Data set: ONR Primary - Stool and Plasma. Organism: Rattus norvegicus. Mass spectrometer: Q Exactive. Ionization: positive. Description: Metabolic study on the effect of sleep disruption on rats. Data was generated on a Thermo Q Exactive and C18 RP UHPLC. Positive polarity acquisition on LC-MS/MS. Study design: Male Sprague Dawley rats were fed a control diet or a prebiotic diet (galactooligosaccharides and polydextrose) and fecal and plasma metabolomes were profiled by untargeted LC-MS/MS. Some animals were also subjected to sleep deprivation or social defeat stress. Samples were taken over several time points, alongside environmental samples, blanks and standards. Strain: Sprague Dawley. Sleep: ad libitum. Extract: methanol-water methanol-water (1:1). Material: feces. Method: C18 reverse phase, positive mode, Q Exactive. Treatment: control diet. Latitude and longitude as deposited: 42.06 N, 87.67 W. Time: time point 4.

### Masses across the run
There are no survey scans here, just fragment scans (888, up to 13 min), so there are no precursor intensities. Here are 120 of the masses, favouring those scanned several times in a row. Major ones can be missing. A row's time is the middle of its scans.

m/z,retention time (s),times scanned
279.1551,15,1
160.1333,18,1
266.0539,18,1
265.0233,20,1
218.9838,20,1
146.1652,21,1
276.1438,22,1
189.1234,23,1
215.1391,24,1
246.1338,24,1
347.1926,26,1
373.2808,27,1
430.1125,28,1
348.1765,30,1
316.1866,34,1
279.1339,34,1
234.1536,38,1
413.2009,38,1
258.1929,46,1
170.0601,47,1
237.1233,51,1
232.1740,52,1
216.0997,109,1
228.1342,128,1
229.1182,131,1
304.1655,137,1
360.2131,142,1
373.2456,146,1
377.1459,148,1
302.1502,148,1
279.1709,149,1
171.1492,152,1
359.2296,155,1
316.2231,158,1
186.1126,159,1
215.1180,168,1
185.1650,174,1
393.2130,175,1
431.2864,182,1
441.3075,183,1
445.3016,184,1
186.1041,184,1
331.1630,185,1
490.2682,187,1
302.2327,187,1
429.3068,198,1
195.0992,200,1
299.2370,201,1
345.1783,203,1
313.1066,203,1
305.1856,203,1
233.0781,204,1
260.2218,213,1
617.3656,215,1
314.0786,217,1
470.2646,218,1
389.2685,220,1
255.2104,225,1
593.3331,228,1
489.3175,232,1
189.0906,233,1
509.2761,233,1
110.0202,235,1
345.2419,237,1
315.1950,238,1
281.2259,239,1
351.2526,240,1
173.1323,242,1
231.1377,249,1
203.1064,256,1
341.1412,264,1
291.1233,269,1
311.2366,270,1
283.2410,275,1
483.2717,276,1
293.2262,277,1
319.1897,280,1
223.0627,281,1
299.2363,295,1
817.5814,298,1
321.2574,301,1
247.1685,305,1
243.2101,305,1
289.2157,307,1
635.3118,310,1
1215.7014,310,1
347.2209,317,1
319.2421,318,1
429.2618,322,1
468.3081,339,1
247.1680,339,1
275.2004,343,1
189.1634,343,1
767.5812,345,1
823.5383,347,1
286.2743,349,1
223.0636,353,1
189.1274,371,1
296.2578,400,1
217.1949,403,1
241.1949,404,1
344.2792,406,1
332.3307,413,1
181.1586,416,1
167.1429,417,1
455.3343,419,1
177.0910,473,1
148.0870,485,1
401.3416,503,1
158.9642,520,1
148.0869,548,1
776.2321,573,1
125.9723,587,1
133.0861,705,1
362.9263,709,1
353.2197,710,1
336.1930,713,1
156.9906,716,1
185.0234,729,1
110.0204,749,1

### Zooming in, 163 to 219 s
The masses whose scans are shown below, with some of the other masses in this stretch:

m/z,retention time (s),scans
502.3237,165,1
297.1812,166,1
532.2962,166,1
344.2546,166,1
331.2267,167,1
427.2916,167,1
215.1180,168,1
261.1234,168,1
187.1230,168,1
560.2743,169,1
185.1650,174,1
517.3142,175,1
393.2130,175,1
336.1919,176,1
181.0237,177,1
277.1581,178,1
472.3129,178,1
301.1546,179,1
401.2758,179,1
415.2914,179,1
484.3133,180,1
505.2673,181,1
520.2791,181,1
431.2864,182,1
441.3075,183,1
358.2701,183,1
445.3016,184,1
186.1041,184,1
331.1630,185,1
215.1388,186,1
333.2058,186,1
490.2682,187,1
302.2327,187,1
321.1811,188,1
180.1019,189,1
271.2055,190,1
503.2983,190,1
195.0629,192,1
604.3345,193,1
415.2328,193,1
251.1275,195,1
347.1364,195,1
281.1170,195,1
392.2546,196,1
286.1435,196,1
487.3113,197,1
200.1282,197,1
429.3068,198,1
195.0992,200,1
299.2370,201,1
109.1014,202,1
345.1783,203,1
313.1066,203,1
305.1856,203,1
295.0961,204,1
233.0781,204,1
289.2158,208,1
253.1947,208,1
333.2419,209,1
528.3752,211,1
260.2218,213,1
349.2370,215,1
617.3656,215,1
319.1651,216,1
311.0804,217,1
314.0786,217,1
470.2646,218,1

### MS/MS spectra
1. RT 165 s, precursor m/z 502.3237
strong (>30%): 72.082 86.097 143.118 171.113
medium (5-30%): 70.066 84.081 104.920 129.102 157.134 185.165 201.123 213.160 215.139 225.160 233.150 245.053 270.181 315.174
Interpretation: Likely formula C23H43N5O7 ([M+H]+, ion C23H44N5O7+). Estimated probability 0.97.
Peak assignments:
  70.066 = C4H8N+
  72.082 = C4H10N+
  84.081 = C5H10N+
  86.097 = C5H12N+
  129.102 = C6H13N2O+
  143.118 = C7H15N2O+
  157.134 = C8H17N2O+
  171.113 = C8H15N2O2+
  185.165 = C10H21N2O+
  201.123 = C9H17N2O3+
  213.160 = C11H21N2O2+
  215.139 = C10H19N2O3+
  225.160 = C12H21N2O2+
  233.150 = C10H21N2O4+
  245.053 = C7H9N4O6+
  270.181 = C13H24N3O3+

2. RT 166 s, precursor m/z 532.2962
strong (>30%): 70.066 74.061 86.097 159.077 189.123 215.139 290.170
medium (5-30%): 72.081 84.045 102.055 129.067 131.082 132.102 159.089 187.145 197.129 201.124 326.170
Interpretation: Likely formula C23H41N5O9 ([M+H]+, ion C23H42N5O9+). Estimated probability 0.99.
Peak assignments:
  70.066 = C4H8N+
  72.081 = C4H10N+
  74.061 = C3H8NO+
  84.045 = C4H6NO+
  86.097 = C5H12N+
  102.055 = C4H8NO2+
  129.067 = C5H9N2O2+
  131.082 = C5H11N2O2+
  132.102 = C6H14NO2+
  159.077 = C6H11N2O3+
  187.145 = C9H19N2O2+
  189.123 = C8H17N2O3+
  197.129 = C10H17N2O2+
  201.124 = C9H17N2O3+
  215.139 = C10H19N2O3+
  290.170 = C12H24N3O5+
  326.170 = C15H24N3O5+

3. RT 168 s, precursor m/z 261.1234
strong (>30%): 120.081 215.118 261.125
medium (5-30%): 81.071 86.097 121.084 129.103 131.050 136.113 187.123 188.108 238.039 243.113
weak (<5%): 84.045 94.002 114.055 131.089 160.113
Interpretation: Likely formula C14H16N2O3 ([M+H]+, ion C14H17N2O3+). Estimated probability 0.93. Likely class: Carboxylic acids and derivatives.
Peak assignments:
  81.071 = C6H9+
  84.045 = C4H6NO+
  86.097 = C5H12N+
  114.055 = C5H8NO2+
  120.081 = C8H10N+
  129.103 = C6H13N2O+
  131.050 = C9H7O+
  136.113 = C9H14N+
  160.113 = C11H14N+
  187.123 = C12H15N2+
  188.108 = C12H14NO+
  215.118 = C13H15N2O+
  243.113 = C14H15N2O2+
  261.125 = C14H17N2O3+ (precursor)
Ranked candidates for C14H16N2O3 [M+H]+:
  cyclo(-L-Phe-D-6-Hyp), O=C1C(Cc2ccccc2)N=C(O)C2(O)CCCN12: 0.47
  3S-hydroxylcyclo(S-Pro-S-Phe), O=C1NC(Cc2ccccc2)C(=O)N2C(O)CCC12: 0.17
  cyclo(Phe-4-Hyp), O=C1C(Cc2ccccc2)N=C(O)C2CC(O)CN12: 0.09
  not listed: 0.27

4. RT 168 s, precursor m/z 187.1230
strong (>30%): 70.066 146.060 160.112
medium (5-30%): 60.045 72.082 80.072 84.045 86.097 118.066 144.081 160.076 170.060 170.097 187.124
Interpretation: Ion formula C12H15N2+; adduct and structure open. May be an in-source fragment. Estimated probability 0.95.
Peak assignments:
  70.066 = C4H8N+
  72.082 = C4H10N+
  118.066 = C8H8N+
  144.081 = C10H10N+
  160.112 = C11H14N+
  170.097 = C12H12N+
  187.124 = C12H15N2+ (precursor)

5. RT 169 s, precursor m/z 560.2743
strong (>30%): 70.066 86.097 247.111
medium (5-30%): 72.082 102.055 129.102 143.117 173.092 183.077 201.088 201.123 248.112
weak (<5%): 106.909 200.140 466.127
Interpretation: Likely formula C24H41N5O8S ([M+H]+, ion C24H42N5O8S+). Estimated probability 0.97. Likely class: Polypeptides.
Peak assignments:
  70.066 = C4H8N+
  72.082 = C4H10N+
  86.097 = C5H12N+
  102.055 = C4H8NO2+
  129.102 = C6H13N2O+
  173.092 = C7H13N2O3+
  183.077 = C8H11N2O3+
  200.140 = C9H18N3O2+
  201.088 = C8H13N2O4+
  201.123 = C9H17N2O3+
Ranked candidates for C24H41N5O8S [M+H]+:
  CCC(C)C(NC(=O)C(C)NC(=O)C(N)CCC(=O)O)C(=O)N1CCCC1C(=O)NC(CCSC)C(=O)O: 0.18
  CSCCC(NC(=O)C1CCCN1C(=O)C(CC(C)C)NC(=O)C(CCC(=O)O)NC(=O)C(C)N)C(=O)O (in silico): 0.05
  CCC(C)C(NC(=O)C(CCC(=O)O)NC(=O)C(C)N)C(=O)N1CCCC1C(=O)NC(CCSC)C(=O)O (in silico): 0.03
  not listed: 0.74

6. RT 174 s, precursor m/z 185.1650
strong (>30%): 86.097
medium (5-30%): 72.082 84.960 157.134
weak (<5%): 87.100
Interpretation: Ion formula C10H21N2O+; adduct and structure open. Estimated probability 1.00.
Peak assignments:
  72.082 = C4H10N+
  86.097 = C5H12N+
  157.134 = C8H17N2O+

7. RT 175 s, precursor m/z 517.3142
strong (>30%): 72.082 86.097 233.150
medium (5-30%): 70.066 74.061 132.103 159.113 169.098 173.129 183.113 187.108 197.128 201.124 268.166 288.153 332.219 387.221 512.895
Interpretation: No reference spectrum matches. Formula: undetermined. Low-mass fragments fit 173.129 C8H17N2O2+, 169.098 C8H13N2O2+, 132.103 C6H14NO2+, 86.097 C5H12N+, 74.061 C3H8NO+, 72.082 C4H10N+, 70.066 C4H8N+.

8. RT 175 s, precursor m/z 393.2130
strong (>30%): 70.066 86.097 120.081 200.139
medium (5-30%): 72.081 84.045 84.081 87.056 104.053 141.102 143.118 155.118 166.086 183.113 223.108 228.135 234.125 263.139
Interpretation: Likely formula C19H28N4O5 ([M+H]+, ion C19H29N4O5+). Estimated probability 0.96. Likely class: Polypeptides.
Peak assignments:
  70.066 = C4H8N+
  72.081 = C4H10N+
  84.045 = C4H6NO+
  84.081 = C5H10N+
  86.097 = C5H12N+
  87.056 = C3H7N2O+
  120.081 = C8H10N+
  141.102 = C7H13N2O+
  143.118 = C7H15N2O+
  155.118 = C8H15N2O+
  166.086 = C9H12NO2+
  183.113 = C9H15N2O2+
  200.139 = C9H18N3O2+
  223.108 = C11H15N2O3+
  228.135 = C10H18N3O3+
  234.125 = C12H16N3O2+
  263.139 = C14H19N2O3+

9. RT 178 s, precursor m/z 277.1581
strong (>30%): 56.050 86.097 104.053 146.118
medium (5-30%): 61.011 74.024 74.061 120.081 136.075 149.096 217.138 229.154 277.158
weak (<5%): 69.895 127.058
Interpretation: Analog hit: Met-Leu | CSCCC(N)C(=O)NC(CC(C)C)C(=O)O | [M+H]+ | delta +14.0157 | +CH2. Formula C12H24N2O3S, [M+H]+. Reads as one more CH2 (methylated form or homolog). The scaffold is a hypothesis.
Peak assignments:
  56.050 = C3H6N+
  61.011 = C2H5S+
  74.061 = C3H8NO+
  86.097 = C5H12N+
  104.053 = C4H10NS+
  120.081 = C8H10N+
  146.118 = C7H16NO2+
  217.138 = C10H21N2OS+
  229.154 = C11H21N2O3+
  277.158 = C12H25N2O3S+ (precursor)

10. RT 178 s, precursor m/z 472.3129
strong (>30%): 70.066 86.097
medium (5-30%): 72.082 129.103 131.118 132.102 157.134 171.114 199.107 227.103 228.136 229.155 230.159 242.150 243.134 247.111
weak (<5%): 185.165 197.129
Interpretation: Tentative composition C22H42N5O6+. Estimated probability 0.85.
Peak assignments:
  70.066 = C4H8N+
  72.082 = C4H10N+
  86.097 = C5H12N+
  129.103 = C6H13N2O+
  131.118 = C6H15N2O+
  132.102 = C6H14NO2+
  157.134 = C8H17N2O+
  171.114 = C8H15N2O2+
  185.165 = C10H21N2O+
  197.129 = C10H17N2O2+
  199.107 = C9H15N2O3+
  227.103 = C10H15N2O4+
  228.136 = C10H18N3O3+
  229.155 = C11H21N2O3+
  242.150 = C11H20N3O3+
  243.134 = C11H19N2O4+
  247.111 = C16H13N3+•

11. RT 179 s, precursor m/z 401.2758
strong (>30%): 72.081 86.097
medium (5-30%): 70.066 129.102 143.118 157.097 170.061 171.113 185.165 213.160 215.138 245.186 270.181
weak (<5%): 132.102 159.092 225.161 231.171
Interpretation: Likely formula C19H36N4O5 ([M+H]+, ion C19H37N4O5+). Estimated probability 0.99.
Peak assignments:
  70.066 = C4H8N+
  72.081 = C4H10N+
  86.097 = C5H12N+
  129.102 = C6H13N2O+
  132.102 = C6H14NO2+
  143.118 = C7H15N2O+
  157.097 = C7H13N2O2+
  159.092 = C10H11N2+
  170.061 = C11H8NO+
  171.113 = C8H15N2O2+
  185.165 = C10H21N2O+
  213.160 = C11H21N2O2+
  225.161 = C12H21N2O2+
  231.171 = C11H23N2O3+
  245.186 = C12H25N2O3+
  270.181 = C13H24N3O3+

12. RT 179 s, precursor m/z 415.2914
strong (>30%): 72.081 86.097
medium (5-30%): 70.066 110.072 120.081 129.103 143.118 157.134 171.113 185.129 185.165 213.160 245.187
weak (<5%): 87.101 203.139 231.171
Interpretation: Likely formula C20H38N4O5 ([M+H]+, ion C20H39N4O5+). Estimated probability 0.93. Likely class: Polypeptides.
Peak assignments:
  70.066 = C4H8N+
  72.081 = C4H10N+
  86.097 = C5H12N+
  110.072 = C5H8N3+
  120.081 = C8H10N+
  129.103 = C6H13N2O+
  143.118 = C7H15N2O+
  157.134 = C8H17N2O+
  171.113 = C8H15N2O2+
  185.129 = C9H17N2O2+
  185.165 = C10H21N2O+
  203.139 = C9H19N2O3+
  213.160 = C11H21N2O2+
  231.171 = C11H23N2O3+
  245.187 = C12H25N2O3+
Ranked candidates for C20H38N4O5 [M+H]+:
  CCC(C)C(NC(=O)C(NC(=O)C(NC(=O)C(C)N)C(C)CC)C(C)C)C(=O)O (in silico): 0.07
  CCC(C)C(NC(=O)C(C)N)C(=O)NC(C(=O)NC(CC(C)C)C(=O)O)C(C)C (in silico): 0.03
  not listed: 0.90

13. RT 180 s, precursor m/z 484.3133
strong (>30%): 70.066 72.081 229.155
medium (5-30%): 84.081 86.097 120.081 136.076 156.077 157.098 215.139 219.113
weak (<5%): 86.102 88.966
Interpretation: Ion formula C23H42N5O6+; adduct and structure open. Estimated probability 1.00.
Peak assignments:
  70.066 = C4H8N+
  72.081 = C4H10N+
  84.081 = C5H10N+
  86.097 = C5H12N+
  120.081 = C8H10N+
  136.076 = C8H10NO+
  156.077 = C6H10N3O2+
  157.098 = C7H13N2O2+
  215.139 = C10H19N2O3+
  219.113 = C12H15N2O2+
  229.155 = C11H21N2O3+

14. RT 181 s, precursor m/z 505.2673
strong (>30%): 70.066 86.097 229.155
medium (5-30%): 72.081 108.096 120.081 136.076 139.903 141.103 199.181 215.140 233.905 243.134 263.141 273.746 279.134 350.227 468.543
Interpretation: Likely formula C25H36N4O7 ([M+H]+, ion C25H37N4O7+). Estimated probability 0.77.
Peak assignments:
  70.066 = C4H8N+
  72.081 = C4H10N+
  86.097 = C5H12N+
  120.081 = C8H10N+
  136.076 = C8H10NO+
  141.103 = C7H13N2O+
  199.181 = C11H23N2O+
  215.140 = C10H19N2O3+
  229.155 = C11H21N2O3+
  243.134 = C11H19N2O4+
  279.134 = C14H19N2O4+

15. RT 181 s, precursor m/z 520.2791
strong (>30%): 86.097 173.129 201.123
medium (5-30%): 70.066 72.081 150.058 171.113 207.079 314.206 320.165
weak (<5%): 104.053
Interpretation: Likely formula C22H41N5O7S ([M+H]+, ion C22H42N5O7S+). Estimated probability 0.99.
Peak assignments:
  70.066 = C4H8N+
  72.081 = C4H10N+
  86.097 = C5H12N+
  104.053 = C4H10NS+
  150.058 = C5H12NO2S+
  171.113 = C8H15N2O2+
  173.129 = C8H17N2O2+
  201.123 = C9H17N2O3+
  320.165 = C13H26N3O4S+

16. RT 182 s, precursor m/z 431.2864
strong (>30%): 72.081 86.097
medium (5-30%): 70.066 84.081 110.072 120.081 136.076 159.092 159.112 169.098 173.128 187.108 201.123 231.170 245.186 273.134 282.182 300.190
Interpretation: Likely formula C20H38N4O6 ([M+H]+, ion C20H39N4O6+). Estimated probability 0.96.
Peak assignments:
  70.066 = C4H8N+
  72.081 = C4H10N+
  84.081 = C5H10N+
  86.097 = C5H12N+
  110.072 = C5H8N3+
  120.081 = C8H10N+
  136.076 = C8H10NO+
  159.092 = C10H11N2+
  159.112 = C7H15N2O2+
  169.098 = C8H13N2O2+
  173.128 = C8H17N2O2+
  187.108 = C8H15N2O3+
  201.123 = C9H17N2O3+
  231.170 = C11H23N2O3+
  245.186 = C12H25N2O3+
  273.134 = C13H21O6+
  282.182 = C14H24N3O3+

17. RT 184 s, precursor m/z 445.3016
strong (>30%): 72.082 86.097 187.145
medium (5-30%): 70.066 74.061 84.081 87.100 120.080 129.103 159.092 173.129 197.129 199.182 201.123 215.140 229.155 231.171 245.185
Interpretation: Likely formula C21H40N4O6 ([M+H]+, ion C21H41N4O6+). Estimated probability 0.93.
Peak assignments:
  70.066 = C4H8N+
  72.082 = C4H10N+
  74.061 = C3H8NO+
  84.081 = C5H10N+
  86.097 = C5H12N+
  120.080 = C8H10N+
  129.103 = C6H13N2O+
  159.092 = C10H11N2+
  173.129 = C8H17N2O2+
  187.145 = C9H19N2O2+
  197.129 = C10H17N2O2+
  201.123 = C9H17N2O3+
  215.140 = C10H19N2O3+
  229.155 = C11H21N2O3+
  231.171 = C11H23N2O3+

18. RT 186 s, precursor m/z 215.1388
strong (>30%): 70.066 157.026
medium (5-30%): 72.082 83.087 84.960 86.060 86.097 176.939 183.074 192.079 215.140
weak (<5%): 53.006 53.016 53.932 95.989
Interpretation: Tentative composition C10H19N2O3+. Another ion of the same compound would help confirm this. Estimated probability 0.67.
Peak assignments:
  70.066 = C4H8N+
  72.082 = C4H10N+
  86.060 = C4H8NO+
  86.097 = C5H12N+
  215.140 = C10H19N2O3+ (precursor)

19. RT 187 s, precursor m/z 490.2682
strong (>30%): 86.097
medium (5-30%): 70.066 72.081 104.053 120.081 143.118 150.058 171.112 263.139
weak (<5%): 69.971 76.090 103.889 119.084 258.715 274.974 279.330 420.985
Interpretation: Likely formula C24H35N5O6 ([M+H]+, ion C24H36N5O6+). This scan alone may not settle the call. Estimated probability 0.71.
Peak assignments:
  70.066 = C4H8N+
  72.081 = C4H10N+
  86.097 = C5H12N+
  120.081 = C8H10N+
  143.118 = C7H15N2O+
  263.139 = C14H19N2O3+
Ranked candidates for C24H35N5O6 [M+H]+:
  CCC(C)C(NC(=O)C(N)CC(N)=O)C(=O)N1CCCC1C(=O)NC(Cc1ccccc1)C(=O)O (in silico): 0.12
  not listed: 0.88

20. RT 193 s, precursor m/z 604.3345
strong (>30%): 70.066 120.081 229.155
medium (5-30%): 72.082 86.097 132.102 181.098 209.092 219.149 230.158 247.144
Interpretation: Ion formula C30H46N5O8+; adduct and structure open. Estimated probability 0.95.
Peak assignments:
  70.066 = C4H8N+
  72.082 = C4H10N+
  86.097 = C5H12N+
  120.081 = C8H10N+
  132.102 = C6H14NO2+
  181.098 = C9H13N2O2+
  209.092 = C10H13N2O3+
  219.149 = C13H19N2O+
  229.155 = C11H21N2O3+
  247.144 = C14H19N2O2+

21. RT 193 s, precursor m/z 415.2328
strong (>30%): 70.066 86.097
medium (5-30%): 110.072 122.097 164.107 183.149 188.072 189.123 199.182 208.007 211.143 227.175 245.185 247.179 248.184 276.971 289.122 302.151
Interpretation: Likely formula C22H30N4O4 ([M+H]+, ion C22H31N4O4+). Estimated probability 0.71. Likely class: Carboxylic acids and derivatives.
Peak assignments:
  70.066 = C4H8N+
  86.097 = C5H12N+
  110.072 = C5H8N3+
  122.097 = C8H12N+
  164.107 = C10H14NO+
  183.149 = C10H19N2O+
  188.072 = C11H10NO2+
  189.123 = C8H17N2O3+
  199.182 = C11H23N2O+
  211.143 = C11H19N2O2+
  227.175 = C12H23N2O2+
  289.122 = C20H17O2+
  302.151 = C16H20N3O3+

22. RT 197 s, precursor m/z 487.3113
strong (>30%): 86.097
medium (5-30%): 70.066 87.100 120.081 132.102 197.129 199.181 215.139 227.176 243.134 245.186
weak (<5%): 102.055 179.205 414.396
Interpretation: Likely formula C23H42N4O7 ([M+H]+, ion C23H43N4O7+). Estimated probability 0.92.
Peak assignments:
  70.066 = C4H8N+
  86.097 = C5H12N+
  102.055 = C4H8NO2+
  120.081 = C8H10N+
  132.102 = C6H14NO2+
  197.129 = C10H17N2O2+
  199.181 = C11H23N2O+
  215.139 = C10H19N2O3+
  227.176 = C12H23N2O2+
  243.134 = C11H19N2O4+
  245.186 = C12H25N2O3+

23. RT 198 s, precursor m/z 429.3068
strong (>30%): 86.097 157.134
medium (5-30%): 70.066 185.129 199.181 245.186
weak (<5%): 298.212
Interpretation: Likely formula C21H40N4O5 ([M+H]+, ion C21H41N4O5+). Estimated probability 0.99.
Peak assignments:
  70.066 = C4H8N+
  86.097 = C5H12N+
  157.134 = C8H17N2O+
  185.129 = C9H17N2O2+
  199.181 = C11H23N2O+
  245.186 = C12H25N2O3+
  298.212 = C15H28N3O3+

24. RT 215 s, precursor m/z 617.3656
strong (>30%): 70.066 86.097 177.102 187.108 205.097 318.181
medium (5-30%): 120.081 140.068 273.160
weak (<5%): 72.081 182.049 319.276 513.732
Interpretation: Likely formula C31H48N6O7 ([M+H]+, ion C31H49N6O7+). Estimated probability 0.95.
Peak assignments:
  70.066 = C4H8N+
  72.081 = C4H10N+
  86.097 = C5H12N+
  120.081 = C8H10N+
  177.102 = C10H13N2O+
  187.108 = C8H15N2O3+
  205.097 = C11H13N2O2+
  273.160 = C16H21N2O2+
  318.181 = C17H24N3O3+
  319.276 = C20H35N2O+

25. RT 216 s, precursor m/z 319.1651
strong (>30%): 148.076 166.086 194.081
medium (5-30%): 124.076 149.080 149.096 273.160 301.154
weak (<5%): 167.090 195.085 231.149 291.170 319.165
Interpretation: Likely formula C17H22N2O4 ([M+H]+, ion C17H23N2O4+). Estimated probability 0.95.
Peak assignments:
  124.076 = C7H10NO+
  148.076 = C9H10NO+
  149.096 = C10H13O+
  166.086 = C9H12NO2+
  194.081 = C10H12NO3+
  231.149 = C14H19N2O+
  273.160 = C16H21N2O2+
  291.170 = C16H23N2O3+
  301.154 = C17H21N2O3+
  319.165 = C17H23N2O4+ (precursor)

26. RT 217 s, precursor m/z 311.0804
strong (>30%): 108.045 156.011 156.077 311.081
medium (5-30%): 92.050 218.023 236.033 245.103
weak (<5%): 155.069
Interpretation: Putatively Sulfadimethoxine (C12H14N4O4S, [M+H]+): COc1cc(NS(=O)(=O)c2ccc(N)cc2)nc(OC)n1 Could also be Sulfadoxine (COc1ncnc(NS(=O)(=O)c2ccc(N)cc2)c1OC).
Peak assignments:
  92.050 = C6H6N+
  108.045 = C6H6NO+
  156.011 = C6H6NO2S+
  156.077 = C6H10N3O2+
  218.023 = C6H8N3O4S+
  245.103 = C12H13N4O2+
  311.081 = C12H15N4O4S+ (precursor)

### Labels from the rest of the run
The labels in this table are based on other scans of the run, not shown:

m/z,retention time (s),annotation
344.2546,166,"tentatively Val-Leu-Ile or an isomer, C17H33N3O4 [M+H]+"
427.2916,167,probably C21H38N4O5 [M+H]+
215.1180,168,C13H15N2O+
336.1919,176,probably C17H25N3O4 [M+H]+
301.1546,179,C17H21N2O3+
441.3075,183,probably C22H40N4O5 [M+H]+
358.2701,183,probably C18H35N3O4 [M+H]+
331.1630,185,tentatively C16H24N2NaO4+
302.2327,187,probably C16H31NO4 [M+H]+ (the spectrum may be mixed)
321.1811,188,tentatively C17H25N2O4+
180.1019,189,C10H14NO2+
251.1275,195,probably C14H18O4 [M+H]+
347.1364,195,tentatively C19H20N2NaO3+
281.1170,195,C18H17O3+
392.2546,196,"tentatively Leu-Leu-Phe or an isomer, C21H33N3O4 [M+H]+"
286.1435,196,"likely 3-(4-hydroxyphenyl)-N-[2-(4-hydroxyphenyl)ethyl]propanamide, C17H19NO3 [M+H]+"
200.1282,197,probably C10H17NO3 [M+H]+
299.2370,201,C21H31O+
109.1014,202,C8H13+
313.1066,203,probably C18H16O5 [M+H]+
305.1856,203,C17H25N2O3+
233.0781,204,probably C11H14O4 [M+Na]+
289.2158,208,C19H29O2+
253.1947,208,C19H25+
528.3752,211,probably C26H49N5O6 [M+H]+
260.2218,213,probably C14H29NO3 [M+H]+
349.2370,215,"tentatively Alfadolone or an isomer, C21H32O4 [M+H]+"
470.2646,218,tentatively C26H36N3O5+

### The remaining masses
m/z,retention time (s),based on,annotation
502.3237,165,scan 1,probably C23H43N5O7 [M+H]+
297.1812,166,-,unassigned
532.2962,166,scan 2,probably C23H41N5O9 [M+H]+
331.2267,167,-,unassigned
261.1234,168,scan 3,probably C14H16N2O3 [M+H]+
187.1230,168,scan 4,probably C12H15N2+
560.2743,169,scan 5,probably C24H41N5O8S [M+H]+
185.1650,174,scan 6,C10H21N2O+
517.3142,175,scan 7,unassigned
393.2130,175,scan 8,probably C19H28N4O5 [M+H]+
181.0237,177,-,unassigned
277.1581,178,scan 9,probably C12H24N2O3S [M+H]+
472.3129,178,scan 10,tentatively C22H42N5O6+
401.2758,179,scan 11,probably C19H36N4O5 [M+H]+
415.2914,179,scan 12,probably C20H38N4O5 [M+H]+
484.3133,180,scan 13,C23H42N5O6+
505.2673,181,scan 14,probably C25H36N4O7 [M+H]+
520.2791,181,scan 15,probably C22H41N5O7S [M+H]+
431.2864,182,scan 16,probably C20H38N4O6 [M+H]+
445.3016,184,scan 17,probably C21H40N4O6 [M+H]+
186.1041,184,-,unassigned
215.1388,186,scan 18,tentatively C10H19N2O3+
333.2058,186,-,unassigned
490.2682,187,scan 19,probably C24H35N5O6 [M+H]+
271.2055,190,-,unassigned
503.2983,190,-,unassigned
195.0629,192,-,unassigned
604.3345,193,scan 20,C30H46N5O8+
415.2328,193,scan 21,probably C22H30N4O4 [M+H]+
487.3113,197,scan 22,probably C23H42N4O7 [M+H]+
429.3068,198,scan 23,probably C21H40N4O5 [M+H]+
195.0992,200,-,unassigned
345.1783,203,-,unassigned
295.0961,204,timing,probably [M+H-H2O]+ of the molecule that gives 313.1066 (C18H16O5)
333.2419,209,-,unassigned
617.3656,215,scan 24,probably C31H48N6O7 [M+H]+
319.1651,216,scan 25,probably C17H22N2O4 [M+H]+
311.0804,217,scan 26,"putatively Sulfadimethoxine or an isomer, C12H14N4O4S [M+H]+, often an added standard"
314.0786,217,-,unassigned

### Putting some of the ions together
- At 203 s, 2 masses probably come from one molecule, C18H16O5: 313.1066 [M+H]+ and 295.0961 [M+H-H2O]+.